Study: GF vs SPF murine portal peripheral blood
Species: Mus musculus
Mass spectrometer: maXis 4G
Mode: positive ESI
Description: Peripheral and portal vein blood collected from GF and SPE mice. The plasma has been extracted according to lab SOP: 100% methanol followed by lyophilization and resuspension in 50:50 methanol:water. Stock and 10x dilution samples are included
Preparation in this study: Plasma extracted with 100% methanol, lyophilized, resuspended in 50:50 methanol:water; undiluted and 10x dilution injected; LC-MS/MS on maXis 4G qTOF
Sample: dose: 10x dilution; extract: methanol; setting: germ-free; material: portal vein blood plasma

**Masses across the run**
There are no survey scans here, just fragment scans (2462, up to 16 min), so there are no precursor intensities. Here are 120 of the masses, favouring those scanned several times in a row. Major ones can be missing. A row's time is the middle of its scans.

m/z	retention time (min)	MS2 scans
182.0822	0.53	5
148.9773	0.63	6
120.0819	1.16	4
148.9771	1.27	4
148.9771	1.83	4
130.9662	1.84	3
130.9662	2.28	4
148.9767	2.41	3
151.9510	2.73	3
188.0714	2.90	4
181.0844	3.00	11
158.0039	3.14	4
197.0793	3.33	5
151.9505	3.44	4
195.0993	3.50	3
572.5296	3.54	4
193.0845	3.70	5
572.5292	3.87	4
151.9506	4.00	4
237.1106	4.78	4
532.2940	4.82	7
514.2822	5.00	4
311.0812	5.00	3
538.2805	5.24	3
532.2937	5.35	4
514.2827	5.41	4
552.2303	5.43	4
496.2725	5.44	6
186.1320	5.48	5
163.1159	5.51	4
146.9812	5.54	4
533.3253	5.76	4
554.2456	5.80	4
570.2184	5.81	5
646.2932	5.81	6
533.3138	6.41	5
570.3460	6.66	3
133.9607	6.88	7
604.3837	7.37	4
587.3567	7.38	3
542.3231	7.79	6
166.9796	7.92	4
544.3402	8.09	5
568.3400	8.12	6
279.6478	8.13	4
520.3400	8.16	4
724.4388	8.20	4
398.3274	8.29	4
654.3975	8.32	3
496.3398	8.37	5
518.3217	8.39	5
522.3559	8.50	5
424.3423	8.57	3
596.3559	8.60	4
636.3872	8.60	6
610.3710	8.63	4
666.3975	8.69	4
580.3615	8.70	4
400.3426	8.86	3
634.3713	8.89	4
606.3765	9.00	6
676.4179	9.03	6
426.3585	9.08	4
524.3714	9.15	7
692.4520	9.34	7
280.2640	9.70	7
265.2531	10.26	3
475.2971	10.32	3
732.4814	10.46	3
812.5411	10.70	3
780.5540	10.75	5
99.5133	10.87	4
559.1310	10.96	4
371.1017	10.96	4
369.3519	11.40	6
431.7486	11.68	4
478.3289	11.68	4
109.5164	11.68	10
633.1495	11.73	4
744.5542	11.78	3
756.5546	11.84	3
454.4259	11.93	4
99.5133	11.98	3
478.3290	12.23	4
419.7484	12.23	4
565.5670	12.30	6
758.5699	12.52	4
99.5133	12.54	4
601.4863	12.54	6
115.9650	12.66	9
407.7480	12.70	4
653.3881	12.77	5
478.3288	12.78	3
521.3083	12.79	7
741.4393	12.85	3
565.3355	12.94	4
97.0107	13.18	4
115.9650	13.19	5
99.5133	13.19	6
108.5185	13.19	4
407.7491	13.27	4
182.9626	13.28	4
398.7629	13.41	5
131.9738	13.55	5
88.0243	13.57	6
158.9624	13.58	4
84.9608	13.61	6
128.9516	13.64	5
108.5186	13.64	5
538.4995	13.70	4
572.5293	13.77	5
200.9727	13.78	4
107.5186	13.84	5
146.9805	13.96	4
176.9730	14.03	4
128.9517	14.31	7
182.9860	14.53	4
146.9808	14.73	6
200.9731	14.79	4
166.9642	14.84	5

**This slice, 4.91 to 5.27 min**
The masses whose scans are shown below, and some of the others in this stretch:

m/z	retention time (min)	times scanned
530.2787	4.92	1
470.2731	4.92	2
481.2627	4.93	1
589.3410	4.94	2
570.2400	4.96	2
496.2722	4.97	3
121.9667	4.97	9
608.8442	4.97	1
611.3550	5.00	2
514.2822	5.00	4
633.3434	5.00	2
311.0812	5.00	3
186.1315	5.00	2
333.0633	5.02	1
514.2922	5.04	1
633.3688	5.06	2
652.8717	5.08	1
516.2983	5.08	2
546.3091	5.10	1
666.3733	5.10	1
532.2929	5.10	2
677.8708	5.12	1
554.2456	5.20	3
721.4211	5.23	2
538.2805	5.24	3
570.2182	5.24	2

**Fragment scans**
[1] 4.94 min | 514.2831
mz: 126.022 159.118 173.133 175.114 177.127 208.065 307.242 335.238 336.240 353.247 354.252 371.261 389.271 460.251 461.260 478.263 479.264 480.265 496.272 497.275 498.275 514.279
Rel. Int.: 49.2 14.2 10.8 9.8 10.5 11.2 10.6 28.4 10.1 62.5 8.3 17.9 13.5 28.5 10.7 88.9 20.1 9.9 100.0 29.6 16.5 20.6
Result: Ion C26H44NO7S+, likely [M+H]+ of C26H43NO7S; structure open. Confidence 0.83.
Possible structures for C26H43NO7S [M+H]+ (probability):
11% CC(CCC(=O)NCCS(=O)(=O)O)C1CCC2C3C(=O)C(O)C4CC(O)CCC4(C)C3CCC12C (in silico)
9% 7-oxo-taurodeoxycholate, CC(CCC(=O)NCCS(=O)(=O)O)C1CCC2C3C(=O)CC4CC(O)CCC4(C)C3CC(O)C12C
80% other
Peak assignments:
m/z 126.022 C2H8NO3S+
m/z 159.118 C12H15+
m/z 173.133 C13H17+
m/z 208.065 C7H14NO4S+
m/z 307.242 C23H31+
m/z 335.238 C24H31O+
m/z 353.247 C24H33O2+
m/z 389.271 C24H37O4+
m/z 461.260 C23H41O7S+ (loss of C3H3N)
m/z 478.263 C26H40NO5S+ (loss of 2 H2O)
m/z 496.272 C26H42NO6S+ (loss of H2O)

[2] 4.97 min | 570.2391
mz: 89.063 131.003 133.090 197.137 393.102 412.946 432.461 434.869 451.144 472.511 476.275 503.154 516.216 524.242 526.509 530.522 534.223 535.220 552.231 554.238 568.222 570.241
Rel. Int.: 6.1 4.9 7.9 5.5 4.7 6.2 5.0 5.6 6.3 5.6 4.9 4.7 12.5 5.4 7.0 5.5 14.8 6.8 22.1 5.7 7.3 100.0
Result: Mass differences fit H2O to 552.231, 2 H2O to 534.223.

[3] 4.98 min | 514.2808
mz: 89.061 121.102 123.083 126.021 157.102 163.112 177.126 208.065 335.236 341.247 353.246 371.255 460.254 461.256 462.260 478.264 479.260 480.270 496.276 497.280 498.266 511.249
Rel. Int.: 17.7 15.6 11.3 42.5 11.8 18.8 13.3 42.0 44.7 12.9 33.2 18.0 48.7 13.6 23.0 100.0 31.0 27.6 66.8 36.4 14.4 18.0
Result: Ion formula probably C26H44NO7S+. Confidence 0.58.
Possible structures for C26H43NO7S [M+H]+ (probability):
38% 7-oxo-taurodeoxycholate, CC(CCC(=O)NCCS(=O)(=O)O)C1CCC2C3C(=O)CC4CC(O)CCC4(C)C3CC(O)C12C
62% other
Peak assignments:
m/z 121.102 C9H13+
m/z 157.102 C12H13+
m/z 163.112 C11H15O+
m/z 208.065 C7H14NO4S+
m/z 341.247 C23H33O2+
m/z 460.254 C26H38NO4S+ (loss of 3 H2O)
m/z 478.264 C26H40NO5S+ (loss of 2 H2O)
m/z 496.276 C26H42NO6S+ (loss of H2O)
m/z 497.280 C26H43NO6S+•
m/z 498.266 C26H42O7S+•

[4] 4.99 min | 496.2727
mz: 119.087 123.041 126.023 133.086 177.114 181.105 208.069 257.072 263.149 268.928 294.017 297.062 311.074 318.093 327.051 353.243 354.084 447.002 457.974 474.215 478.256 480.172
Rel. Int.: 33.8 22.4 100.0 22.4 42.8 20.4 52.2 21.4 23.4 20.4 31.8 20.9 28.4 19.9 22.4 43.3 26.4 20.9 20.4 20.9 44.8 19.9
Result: Elutes with scan 1, and together they fit one molecule, C26H43NO7S, as [M+H]+ there and [M+H-H2O]+ here. That would make the ion C26H42NO6S+.

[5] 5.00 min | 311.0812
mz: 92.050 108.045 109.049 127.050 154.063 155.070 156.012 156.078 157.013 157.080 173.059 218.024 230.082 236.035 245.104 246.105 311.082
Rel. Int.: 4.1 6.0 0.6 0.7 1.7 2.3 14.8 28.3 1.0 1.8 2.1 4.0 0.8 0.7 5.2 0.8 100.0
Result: C12H14N4O4S, seen as [M+H]+. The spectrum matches Sulfadimethoxine, COc1cc(NS(=O)(=O)c2ccc(N)cc2)nc(OC)n1 (MSI level 2). Alternative with the same formula: Sulfadoxine (COc1ncnc(NS(=O)(=O)c2ccc(N)cc2)c1OC).
Peak assignments:
m/z 92.050 C6H6N+
m/z 108.045 C6H6NO+
m/z 127.050 C5H7N2O2+
m/z 154.063 C6H8N3O2+
m/z 156.012 C6H6NO2S+
m/z 156.078 C6H10N3O2+
m/z 218.024 C6H8N3O4S+ (loss of C6H7N)
m/z 245.104 C12H13N4O2+ (loss of H2O2S)
m/z 311.082 C12H15N4O4S+ (precursor)

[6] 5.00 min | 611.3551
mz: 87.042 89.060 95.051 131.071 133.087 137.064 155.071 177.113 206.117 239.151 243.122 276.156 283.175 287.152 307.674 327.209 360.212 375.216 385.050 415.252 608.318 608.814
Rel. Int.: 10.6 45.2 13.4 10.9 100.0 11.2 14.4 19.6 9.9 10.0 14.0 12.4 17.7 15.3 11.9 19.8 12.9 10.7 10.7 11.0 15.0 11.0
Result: Unassigned.

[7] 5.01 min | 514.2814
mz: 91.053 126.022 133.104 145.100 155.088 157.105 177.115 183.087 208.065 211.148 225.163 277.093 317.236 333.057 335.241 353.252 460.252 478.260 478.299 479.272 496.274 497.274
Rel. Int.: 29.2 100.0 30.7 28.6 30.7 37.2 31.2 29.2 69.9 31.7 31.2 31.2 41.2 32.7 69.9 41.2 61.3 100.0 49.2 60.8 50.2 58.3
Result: Ion formula probably C26H44NO7S+. Confidence 0.59.
Possible structures for C26H43NO7S [M+H]+ (probability):
31% 7-oxo-taurodeoxycholate, CC(CCC(=O)NCCS(=O)(=O)O)C1CCC2C3C(=O)CC4CC(O)CCC4(C)C3CC(O)C12C
69% other
Peak assignments:
m/z 126.022 C2H8NO3S+
m/z 157.105 C9H17S+
m/z 183.087 C6H15O6+
m/z 208.065 C7H14NO4S+
m/z 211.148 C16H19+
m/z 277.093 C18H15NS+•
m/z 317.236 C20H31NO2+•
m/z 353.252 C21H37O2S+
m/z 479.272 C26H41NO5S+•
m/z 496.274 C26H42NO6S+ (loss of H2O)

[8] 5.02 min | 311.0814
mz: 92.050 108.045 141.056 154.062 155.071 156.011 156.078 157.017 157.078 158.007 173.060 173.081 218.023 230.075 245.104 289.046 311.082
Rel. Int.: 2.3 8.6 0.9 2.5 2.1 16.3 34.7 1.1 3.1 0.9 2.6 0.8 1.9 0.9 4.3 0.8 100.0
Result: [M+H]+ of C12H14N4O4S, probably Sulfadimethoxine, COc1cc(NS(=O)(=O)c2ccc(N)cc2)nc(OC)n1. Confidence 0.78.
Possible structures for C12H14N4O4S [M+H]+ (probability):
78% Sulfadimethoxine, COc1cc(NS(=O)(=O)c2ccc(N)cc2)nc(OC)n1
9% sulphamoprine, COc1cc(OC)nc(NS(=O)(=O)c2ccc(N)cc2)n1
5% Sulfadoxine, COc1ncnc(NS(=O)(=O)c2ccc(N)cc2)c1OC
8% other
Peak assignments:
m/z 92.050 C6H6N+ (*c1ccc(N)cc1)
m/z 108.045 C6H6NO+
m/z 154.062 C6H8N3O2+ (*Nc1cc(OC)nc(OC)n1)
m/z 155.071 C8H11O3+
m/z 156.011 C6H6NO2S+ (*S(=O)(=O)c1ccc(N)cc1)
m/z 156.078 C6H10N3O2+ (*Nc1cc(OC)nc(OC)n1)
m/z 218.023 C6H8N3O4S+ (*S(=O)(=O)Nc1cc(OC)nc(OC)n1)
m/z 245.104 C12H13N4O2+ (loss of H2O2S)
m/z 311.082 C12H15N4O4S+ (precursor)

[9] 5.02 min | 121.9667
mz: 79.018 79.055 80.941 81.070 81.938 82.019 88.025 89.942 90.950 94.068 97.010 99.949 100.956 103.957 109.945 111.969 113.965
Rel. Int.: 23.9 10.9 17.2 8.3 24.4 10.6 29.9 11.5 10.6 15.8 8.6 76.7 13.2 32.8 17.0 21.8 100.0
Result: Reads as inorganic or metal-containing ion. A better scan would help confirm this. Confidence 0.78.

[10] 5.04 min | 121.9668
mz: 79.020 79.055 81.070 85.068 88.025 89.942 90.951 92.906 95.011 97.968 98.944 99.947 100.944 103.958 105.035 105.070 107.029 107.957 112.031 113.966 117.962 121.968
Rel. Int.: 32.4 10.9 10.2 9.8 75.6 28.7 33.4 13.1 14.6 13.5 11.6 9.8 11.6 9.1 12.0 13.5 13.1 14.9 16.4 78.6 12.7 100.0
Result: Reads as inorganic or metal-containing ion. A better scan would help confirm this. Confidence 0.78.

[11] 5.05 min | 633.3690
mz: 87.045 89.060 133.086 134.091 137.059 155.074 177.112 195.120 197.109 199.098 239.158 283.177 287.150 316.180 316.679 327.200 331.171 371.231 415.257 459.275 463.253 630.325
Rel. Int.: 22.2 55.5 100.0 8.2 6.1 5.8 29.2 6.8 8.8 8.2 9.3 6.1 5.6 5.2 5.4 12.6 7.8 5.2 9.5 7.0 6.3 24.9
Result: Unknown.

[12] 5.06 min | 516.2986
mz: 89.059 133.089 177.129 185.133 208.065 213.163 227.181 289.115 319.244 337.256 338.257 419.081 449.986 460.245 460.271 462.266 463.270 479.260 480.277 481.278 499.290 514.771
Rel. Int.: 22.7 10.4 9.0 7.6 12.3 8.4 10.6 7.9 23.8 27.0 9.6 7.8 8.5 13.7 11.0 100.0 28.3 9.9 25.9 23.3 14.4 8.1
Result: [M+H]+ of C26H45NO7S; probably Taurocholic acid, CC(CCC(=O)NCCS(=O)(=O)O)C1CCC2C3C(O)CC4CC(O)CCC4(C)C3CC(O)C12C or a near isomer. Confidence 0.81.
Possible structures for C26H45NO7S [M+H]+ (probability):
17% Taurocholic acid, CC(CCC(=O)NCCS(=O)(=O)O)C1CCC2C3C(O)CC4CC(O)CCC4(C)C3CC(O)C12C
11% CC(CCC(=O)NCCS(=O)(=O)O)C1CCC2C3(O)CCC4CC(O)CCC4(C)C3CC(O)C12C
10% taurohyocholic acid, CC(CCC(=O)NCCS(=O)(=O)O)C1CCC2C3C(O)C(O)C4CC(O)CCC4(C)C3CCC12C
62% other
Peak assignments:
m/z 177.129 C12H17O+
m/z 185.133 C14H17+
m/z 208.065 C7H14NO4S+
m/z 227.181 C17H23+
m/z 319.244 C24H31+
m/z 480.277 C26H42NO5S+ (loss of 2 H2O)

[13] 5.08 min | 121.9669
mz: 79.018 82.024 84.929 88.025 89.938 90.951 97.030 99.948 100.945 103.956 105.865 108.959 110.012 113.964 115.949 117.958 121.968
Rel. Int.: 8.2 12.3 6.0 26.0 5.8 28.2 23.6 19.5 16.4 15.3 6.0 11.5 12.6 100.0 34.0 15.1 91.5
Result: Reads as inorganic or metal-containing ion. Confidence 0.80.

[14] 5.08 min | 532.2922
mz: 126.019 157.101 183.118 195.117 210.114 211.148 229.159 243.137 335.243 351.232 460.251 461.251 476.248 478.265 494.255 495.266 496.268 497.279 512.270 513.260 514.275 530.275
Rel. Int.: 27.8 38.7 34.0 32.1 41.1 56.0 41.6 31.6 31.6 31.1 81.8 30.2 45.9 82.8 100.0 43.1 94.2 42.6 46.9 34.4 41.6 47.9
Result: Ion formula C26H46NO8S+; adduct and structure open. A better scan would help confirm this.

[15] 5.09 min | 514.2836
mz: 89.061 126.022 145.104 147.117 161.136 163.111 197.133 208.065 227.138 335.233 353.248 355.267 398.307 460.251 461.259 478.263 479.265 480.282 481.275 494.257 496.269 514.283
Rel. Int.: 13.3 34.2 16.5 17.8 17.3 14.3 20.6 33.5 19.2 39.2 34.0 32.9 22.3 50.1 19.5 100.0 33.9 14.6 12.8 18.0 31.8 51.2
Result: Ion C26H44NO7S+, likely [M+H]+ of C26H43NO7S; structure open. Confidence 0.84.
Possible structures for C26H43NO7S [M+H]+ (probability):
20% 7-oxo-taurodeoxycholate, CC(CCC(=O)NCCS(=O)(=O)O)C1CCC2C3C(=O)CC4CC(O)CCC4(C)C3CC(O)C12C
12% CC(CCC(=O)NCCS(=O)(=O)O)C1CCC2C3C(=O)C(O)C4CC(O)CCC4(C)C3CCC12C (in silico)
68% other
Peak assignments:
m/z 126.022 C2H8NO3S+
m/z 147.117 C11H15+
m/z 161.136 C9H21S+
m/z 197.133 C15H17+
m/z 208.065 C7H14NO4S+
m/z 353.248 C24H33O2+
m/z 461.259 C23H41O7S+ (loss of C3H3N)
m/z 478.263 C26H40NO5S+ (loss of 2 H2O)

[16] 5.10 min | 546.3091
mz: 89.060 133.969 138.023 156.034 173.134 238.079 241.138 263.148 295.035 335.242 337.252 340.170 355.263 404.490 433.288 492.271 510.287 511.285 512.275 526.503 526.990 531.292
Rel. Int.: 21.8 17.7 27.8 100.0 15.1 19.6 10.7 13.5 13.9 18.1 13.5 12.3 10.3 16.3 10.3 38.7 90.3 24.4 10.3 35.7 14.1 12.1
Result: Ion formula probably C27H48NO8S+. Confidence 0.87. Likely class: Steroids and steroid derivatives.
Possible structures for C27H47NO8S [M+H]+ (probability):
19% CC(CCC(=O)NC(CO)CS(=O)(=O)O)C1CCC2C3C(O)CC4CC(O)CCC4(C)C3CC(O)C12C
3% CC(CCC(=O)NCC(O)CS(=O)(=O)O)C1CCC2C3C(O)C(O)C4CC(O)CCC4(C)C3CCC12C (in silico)
78% other
Peak assignments:
m/z 138.023 C3H8NO3S+
m/z 156.034 C3H10NO4S+
m/z 173.134 C13H17+
m/z 238.079 C19H10+•
m/z 335.242 C21H35OS+
m/z 337.252 C24H33O+
m/z 340.170 C18H28O4S+•
m/z 355.263 C24H35O2+
m/z 531.292 C26H45NO8S+•

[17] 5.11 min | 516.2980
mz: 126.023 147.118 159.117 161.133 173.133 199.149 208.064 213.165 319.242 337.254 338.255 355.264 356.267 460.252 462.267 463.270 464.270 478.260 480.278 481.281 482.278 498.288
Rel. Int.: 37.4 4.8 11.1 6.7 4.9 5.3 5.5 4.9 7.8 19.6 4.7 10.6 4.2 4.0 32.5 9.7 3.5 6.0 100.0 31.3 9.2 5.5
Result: [M+H]+ of C26H45NO7S. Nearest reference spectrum taurohyocholic acid, CC(CCC(=O)NCCS(=O)(=O)O)C1CCC2C3C(O)C(O)C4CC(O)CCC4(C)C3CCC12C; the fit is partial, so an isomer is as likely.
Peak assignments:
m/z 126.023 C2H8NO3S+
m/z 147.118 C11H15+
m/z 159.117 C12H15+
m/z 161.133 C12H17+
m/z 173.133 C13H17+
m/z 199.149 C15H19+
m/z 208.064 C7H14NO4S+
m/z 213.165 C16H21+
m/z 319.242 C24H31+
m/z 337.254 C24H33O+
m/z 355.264 C24H35O2+
m/z 462.267 C26H40NO4S+ (loss of 3 H2O)
m/z 480.278 C26H42NO5S+ (loss of 2 H2O)

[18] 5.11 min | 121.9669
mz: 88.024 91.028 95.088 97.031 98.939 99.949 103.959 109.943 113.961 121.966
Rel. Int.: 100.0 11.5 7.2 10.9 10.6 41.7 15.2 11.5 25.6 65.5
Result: Reads as inorganic or metal-containing ion. A better scan would help confirm this. Confidence 0.78.

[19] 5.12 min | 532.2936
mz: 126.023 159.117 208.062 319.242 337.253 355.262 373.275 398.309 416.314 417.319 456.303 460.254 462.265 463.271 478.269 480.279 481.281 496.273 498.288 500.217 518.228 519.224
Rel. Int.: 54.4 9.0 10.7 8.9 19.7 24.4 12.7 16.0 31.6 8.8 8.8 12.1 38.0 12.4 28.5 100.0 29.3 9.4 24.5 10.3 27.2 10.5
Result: Ion C26H46NO8S+, likely [M+H]+ of C26H45NO8S; structure open.

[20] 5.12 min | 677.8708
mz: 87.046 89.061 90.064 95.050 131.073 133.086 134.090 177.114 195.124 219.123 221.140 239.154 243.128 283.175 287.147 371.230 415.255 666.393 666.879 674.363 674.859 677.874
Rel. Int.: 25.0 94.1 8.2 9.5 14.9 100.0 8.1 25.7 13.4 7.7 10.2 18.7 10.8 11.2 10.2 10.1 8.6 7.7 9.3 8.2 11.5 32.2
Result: Unknown.

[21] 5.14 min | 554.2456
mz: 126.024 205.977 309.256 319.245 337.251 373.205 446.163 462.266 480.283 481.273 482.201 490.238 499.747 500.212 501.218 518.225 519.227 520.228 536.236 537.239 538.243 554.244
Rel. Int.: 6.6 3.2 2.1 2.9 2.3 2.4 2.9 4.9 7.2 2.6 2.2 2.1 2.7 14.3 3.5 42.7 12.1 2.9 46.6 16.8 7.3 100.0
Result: Mass differences fit H2O to 536.236, 2 H2O to 518.225.

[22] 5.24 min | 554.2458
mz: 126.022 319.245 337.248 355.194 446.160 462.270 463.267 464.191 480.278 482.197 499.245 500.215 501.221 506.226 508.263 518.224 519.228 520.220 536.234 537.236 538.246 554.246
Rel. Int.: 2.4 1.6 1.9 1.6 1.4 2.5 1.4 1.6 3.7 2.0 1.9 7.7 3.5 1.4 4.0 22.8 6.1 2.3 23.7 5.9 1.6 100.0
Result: Precursor ion composition C26H33FN9O2S+; no structure assigned.
Peak assignments:
m/z 446.160 C23H21FN7S+
m/z 462.270 C25H31FN8+•
m/z 480.278 C25H33FN8O+•
m/z 499.245 C24H32FN8OS+ (loss of C2HNO)
m/z 506.226 C25H29FN9S+ (loss of CH4O2)
m/z 508.263 C25H31FN9O2+ (loss of CH2S)
m/z 518.224 C26H29FN9S+ (loss of 2 H2O)
m/z 536.234 C26H31FN9OS+ (loss of H2O)
m/z 554.246 C26H33FN9O2S+ (precursor)

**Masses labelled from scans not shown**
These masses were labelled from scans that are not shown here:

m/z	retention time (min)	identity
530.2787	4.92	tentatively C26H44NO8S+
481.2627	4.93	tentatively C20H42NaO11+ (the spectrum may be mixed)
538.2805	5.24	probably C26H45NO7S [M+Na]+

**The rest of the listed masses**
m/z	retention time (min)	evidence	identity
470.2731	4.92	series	probably an ethoxylated polymer, in a series with steps of C2H4O
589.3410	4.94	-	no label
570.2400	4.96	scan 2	no label
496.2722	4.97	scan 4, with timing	probably [M+H-H2O]+ of the molecule that gives 514.2822 (C26H43NO7S)
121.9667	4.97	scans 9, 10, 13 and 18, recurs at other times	probably an inorganic or metal-containing ion (perhaps background, or a peak's tail)
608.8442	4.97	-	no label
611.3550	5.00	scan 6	no label
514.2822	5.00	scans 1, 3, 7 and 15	probably C26H43NO7S [M+H]+
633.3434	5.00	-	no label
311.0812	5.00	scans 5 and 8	putatively Sulfadimethoxine or an isomer, C12H14N4O4S [M+H]+, often an added standard
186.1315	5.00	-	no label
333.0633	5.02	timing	probably [M+Na]+ of the molecule that gives 311.0812 (putatively Sulfadimethoxine or an isomer), often an added standard
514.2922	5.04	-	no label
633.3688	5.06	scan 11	no label
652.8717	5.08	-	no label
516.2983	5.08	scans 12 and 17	likely Taurocholic acid or an isomer, C26H45NO7S [M+H]+
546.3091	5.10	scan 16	tentatively C27H48NO8S+
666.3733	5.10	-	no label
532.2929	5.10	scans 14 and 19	probably C26H45NO8S [M+H]+
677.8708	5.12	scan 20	no label
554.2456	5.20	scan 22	C26H33FN9O2S+
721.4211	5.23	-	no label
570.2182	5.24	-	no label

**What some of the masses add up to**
- At 5.00 min, 2 masses probably come from one molecule, C26H43NO7S: 514.2822 [M+H]+ and 496.2722 [M+H-H2O]+.
- At 5.00 min, 2 masses probably come from one molecule, putatively Sulfadimethoxine or an isomer (C12H14N4O4S), often an added standard: 311.0812 [M+H]+ and 333.0633 [M+Na]+.